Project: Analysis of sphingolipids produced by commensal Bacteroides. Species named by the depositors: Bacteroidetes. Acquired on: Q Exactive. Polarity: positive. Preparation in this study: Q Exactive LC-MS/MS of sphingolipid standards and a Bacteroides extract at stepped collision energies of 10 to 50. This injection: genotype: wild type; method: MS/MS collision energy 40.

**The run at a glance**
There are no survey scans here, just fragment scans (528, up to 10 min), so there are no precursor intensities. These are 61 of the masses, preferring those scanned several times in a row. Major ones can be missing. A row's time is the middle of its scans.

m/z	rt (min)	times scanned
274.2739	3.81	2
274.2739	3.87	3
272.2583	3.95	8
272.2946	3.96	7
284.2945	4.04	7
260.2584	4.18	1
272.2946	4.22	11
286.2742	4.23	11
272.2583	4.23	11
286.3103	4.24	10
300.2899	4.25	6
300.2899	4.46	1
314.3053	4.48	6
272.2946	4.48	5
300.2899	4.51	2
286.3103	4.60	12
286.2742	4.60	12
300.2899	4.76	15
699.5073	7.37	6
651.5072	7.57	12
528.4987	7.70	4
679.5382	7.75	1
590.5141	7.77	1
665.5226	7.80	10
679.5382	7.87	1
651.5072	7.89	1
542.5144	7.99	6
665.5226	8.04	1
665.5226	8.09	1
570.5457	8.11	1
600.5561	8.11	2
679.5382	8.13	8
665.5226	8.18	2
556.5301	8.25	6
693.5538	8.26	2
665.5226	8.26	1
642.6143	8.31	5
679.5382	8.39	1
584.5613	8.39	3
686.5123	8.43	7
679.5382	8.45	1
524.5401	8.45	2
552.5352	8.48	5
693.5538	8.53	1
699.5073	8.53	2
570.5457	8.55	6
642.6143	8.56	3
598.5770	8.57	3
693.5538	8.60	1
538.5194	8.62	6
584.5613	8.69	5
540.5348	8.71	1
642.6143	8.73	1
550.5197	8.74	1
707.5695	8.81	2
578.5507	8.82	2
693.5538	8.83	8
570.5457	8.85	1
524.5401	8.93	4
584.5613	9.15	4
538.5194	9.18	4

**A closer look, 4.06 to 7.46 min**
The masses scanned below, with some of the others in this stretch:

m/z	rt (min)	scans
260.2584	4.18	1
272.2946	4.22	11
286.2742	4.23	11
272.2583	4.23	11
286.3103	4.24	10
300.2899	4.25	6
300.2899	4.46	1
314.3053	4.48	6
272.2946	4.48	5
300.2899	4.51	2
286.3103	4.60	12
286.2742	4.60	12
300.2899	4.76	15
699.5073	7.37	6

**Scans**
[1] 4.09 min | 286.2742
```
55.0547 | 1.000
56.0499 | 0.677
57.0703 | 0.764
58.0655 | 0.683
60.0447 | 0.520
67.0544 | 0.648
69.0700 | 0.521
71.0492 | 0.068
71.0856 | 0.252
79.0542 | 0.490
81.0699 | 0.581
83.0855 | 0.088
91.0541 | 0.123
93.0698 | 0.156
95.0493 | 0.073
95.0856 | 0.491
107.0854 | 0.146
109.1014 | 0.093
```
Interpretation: C17H36NO2+; most likely C17H35NO2 as [M+H]+. No structure assigned.

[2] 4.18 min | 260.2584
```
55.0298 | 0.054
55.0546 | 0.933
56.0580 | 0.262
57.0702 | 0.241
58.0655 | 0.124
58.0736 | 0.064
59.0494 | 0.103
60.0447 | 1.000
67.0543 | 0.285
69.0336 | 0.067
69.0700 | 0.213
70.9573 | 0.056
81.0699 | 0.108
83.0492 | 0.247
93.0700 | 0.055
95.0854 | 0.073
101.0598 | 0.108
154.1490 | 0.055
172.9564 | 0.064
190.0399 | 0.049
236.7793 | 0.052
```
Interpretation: C15H34NO2+; most likely C15H33NO2 as [M+H]+. No structure assigned.

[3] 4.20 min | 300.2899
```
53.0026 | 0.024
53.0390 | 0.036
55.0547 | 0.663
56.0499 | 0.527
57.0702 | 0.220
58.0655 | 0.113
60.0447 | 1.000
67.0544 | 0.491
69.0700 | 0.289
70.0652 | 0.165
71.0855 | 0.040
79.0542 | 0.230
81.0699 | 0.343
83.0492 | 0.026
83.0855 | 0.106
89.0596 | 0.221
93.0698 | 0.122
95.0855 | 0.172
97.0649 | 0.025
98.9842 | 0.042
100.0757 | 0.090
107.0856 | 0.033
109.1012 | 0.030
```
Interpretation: Fragments: 81.0699 C6H9+, 69.0700 C5H9+, 67.0544 C5H7+, 60.0447 C2H6NO+, 56.0499 C3H6N+, 55.0547 C4H7+. The ion is C18H38NO2+.

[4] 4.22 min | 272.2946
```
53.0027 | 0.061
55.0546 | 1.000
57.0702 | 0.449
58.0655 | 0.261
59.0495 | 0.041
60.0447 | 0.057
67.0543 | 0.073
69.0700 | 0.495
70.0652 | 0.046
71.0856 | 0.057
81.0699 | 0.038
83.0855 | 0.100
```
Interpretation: C17H38NO+; most likely C17H37NO as [M+H]+. No structure assigned.

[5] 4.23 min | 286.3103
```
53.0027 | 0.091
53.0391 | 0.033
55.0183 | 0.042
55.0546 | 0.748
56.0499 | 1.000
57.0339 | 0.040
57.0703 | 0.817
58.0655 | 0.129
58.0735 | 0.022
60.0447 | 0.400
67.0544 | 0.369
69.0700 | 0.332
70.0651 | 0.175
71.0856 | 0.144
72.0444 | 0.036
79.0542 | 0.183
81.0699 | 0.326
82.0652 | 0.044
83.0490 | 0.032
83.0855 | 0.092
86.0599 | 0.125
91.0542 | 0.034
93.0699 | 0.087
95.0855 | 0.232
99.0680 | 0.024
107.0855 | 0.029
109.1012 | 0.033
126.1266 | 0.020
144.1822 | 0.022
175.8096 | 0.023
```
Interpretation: The ion is C18H40NO+.

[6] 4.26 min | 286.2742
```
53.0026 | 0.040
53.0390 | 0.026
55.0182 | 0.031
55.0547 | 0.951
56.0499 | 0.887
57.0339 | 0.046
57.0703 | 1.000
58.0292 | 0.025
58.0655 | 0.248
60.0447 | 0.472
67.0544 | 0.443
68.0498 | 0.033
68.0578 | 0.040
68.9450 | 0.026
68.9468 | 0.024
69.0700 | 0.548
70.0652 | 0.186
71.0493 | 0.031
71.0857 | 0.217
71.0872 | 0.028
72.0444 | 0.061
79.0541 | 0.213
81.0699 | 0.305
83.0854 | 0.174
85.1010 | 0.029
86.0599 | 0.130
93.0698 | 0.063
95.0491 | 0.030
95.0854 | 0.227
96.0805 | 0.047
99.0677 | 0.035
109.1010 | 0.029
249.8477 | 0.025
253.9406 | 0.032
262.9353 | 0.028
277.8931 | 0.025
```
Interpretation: Peaks explained: 69.0700 C5H9+, 57.0703 C4H9+, 56.0499 C3H6N+, 55.0547 C4H7+. C17H36NO2+; most likely C17H35NO2 as [M+H]+. No structure assigned.

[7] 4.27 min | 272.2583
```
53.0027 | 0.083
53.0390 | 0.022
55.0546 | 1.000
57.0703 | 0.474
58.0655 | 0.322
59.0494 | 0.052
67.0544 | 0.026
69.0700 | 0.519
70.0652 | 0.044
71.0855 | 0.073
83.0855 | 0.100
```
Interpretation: Peaks explained: 69.0700 C5H9+, 58.0655 C3H8N+, 57.0703 C4H9+, 55.0546 C4H7+. C16H34NO2+; most likely C16H33NO2 as [M+H]+. No structure assigned.

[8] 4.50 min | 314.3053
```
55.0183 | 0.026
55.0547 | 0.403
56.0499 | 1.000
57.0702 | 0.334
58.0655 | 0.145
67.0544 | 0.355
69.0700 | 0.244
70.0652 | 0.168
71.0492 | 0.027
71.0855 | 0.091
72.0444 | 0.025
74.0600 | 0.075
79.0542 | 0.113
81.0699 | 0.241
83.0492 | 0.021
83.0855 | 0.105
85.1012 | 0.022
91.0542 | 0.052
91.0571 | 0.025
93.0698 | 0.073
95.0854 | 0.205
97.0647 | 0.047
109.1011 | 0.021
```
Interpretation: The ion is C19H40NO2+.

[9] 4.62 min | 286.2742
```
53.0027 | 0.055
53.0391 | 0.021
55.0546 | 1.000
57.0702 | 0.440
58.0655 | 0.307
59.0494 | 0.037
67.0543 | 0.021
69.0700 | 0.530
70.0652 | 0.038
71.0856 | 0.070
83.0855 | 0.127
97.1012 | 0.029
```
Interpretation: Peaks explained: 69.0700 C5H9+, 58.0655 C3H8N+, 57.0702 C4H9+, 55.0546 C4H7+. C17H36NO2+; most likely C17H35NO2 as [M+H]+. No structure assigned.

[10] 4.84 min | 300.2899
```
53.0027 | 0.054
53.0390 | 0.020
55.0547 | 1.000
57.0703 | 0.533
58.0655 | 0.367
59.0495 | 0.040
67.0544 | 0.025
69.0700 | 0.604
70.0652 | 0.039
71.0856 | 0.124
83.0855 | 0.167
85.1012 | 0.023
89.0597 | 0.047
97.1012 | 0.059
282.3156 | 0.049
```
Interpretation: The ion is C18H38NO2+.

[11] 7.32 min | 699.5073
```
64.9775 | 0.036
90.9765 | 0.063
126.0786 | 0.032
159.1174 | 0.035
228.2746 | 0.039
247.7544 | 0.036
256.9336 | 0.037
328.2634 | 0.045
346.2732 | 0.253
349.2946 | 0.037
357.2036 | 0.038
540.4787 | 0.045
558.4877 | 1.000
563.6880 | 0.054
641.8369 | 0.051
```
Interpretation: Assigned product ions: 558.4877 C36H64NO3+, 346.2732 C22H36NO2+, 328.2634 C22H34NO+. Likely the lipid PE-Cer 36:4;O3 (C38H71N2O7P, [M+H]+).

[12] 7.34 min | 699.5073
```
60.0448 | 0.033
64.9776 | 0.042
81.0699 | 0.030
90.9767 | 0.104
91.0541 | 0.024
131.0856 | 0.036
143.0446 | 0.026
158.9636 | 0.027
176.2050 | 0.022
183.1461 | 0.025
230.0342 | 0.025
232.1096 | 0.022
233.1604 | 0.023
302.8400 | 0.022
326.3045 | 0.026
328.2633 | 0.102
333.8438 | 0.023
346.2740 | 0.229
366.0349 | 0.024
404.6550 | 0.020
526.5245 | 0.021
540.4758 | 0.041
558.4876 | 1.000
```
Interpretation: Likely the lipid PE-Cer 36:4;O3 (C38H71N2O7P, [M+H]+).

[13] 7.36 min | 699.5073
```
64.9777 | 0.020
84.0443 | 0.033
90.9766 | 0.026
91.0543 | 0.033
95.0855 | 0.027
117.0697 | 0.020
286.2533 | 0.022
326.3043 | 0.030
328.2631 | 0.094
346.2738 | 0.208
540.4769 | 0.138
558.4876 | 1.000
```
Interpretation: Fragments: 558.4876 C36H64NO3+, 540.4769 C36H62NO2+, 346.2738 C22H36NO2+, 328.2631 C22H34NO+. Likely the lipid PE-Cer 36:4;O3 (C38H71N2O7P, [M+H]+).

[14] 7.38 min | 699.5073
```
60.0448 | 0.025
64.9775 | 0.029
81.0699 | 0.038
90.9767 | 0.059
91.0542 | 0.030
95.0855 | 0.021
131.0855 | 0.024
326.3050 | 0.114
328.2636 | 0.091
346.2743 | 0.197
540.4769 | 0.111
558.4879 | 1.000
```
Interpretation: Fragment formulas: 558.4879 C36H64NO3+, 540.4769 C36H62NO2+, 346.2743 C22H36NO2+, 328.2636 C22H34NO+, 326.3050 C20H40NO2+. Likely the lipid PE-Cer 36:4;O3 (C38H71N2O7P, [M+H]+).

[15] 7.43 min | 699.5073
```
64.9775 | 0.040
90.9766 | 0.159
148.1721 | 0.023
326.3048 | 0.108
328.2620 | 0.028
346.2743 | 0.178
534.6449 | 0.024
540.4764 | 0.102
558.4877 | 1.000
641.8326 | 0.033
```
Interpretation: Peaks explained: 558.4877 C36H64NO3+, 346.2743 C22H36NO2+, 326.3048 C20H40NO2+. Likely the lipid PE-Cer 36:4;O3 (C38H71N2O7P, [M+H]+).

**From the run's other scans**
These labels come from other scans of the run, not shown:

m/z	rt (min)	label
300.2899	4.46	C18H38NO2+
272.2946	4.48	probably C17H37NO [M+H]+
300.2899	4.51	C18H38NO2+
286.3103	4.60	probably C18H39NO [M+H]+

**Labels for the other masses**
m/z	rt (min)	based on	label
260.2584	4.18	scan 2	probably C15H33NO2 [M+H]+
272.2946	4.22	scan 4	probably C17H37NO [M+H]+
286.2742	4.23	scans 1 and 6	probably C17H35NO2 [M+H]+
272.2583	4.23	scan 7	probably C16H33NO2 [M+H]+
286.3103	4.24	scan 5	C18H40NO+
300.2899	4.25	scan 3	C18H38NO2+
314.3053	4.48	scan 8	C19H40NO2+
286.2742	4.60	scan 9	probably C17H35NO2 [M+H]+
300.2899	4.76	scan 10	C18H38NO2+
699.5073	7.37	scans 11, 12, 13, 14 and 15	likely PE-Cer 36:4;O3, C38H71N2O7P [M+H]+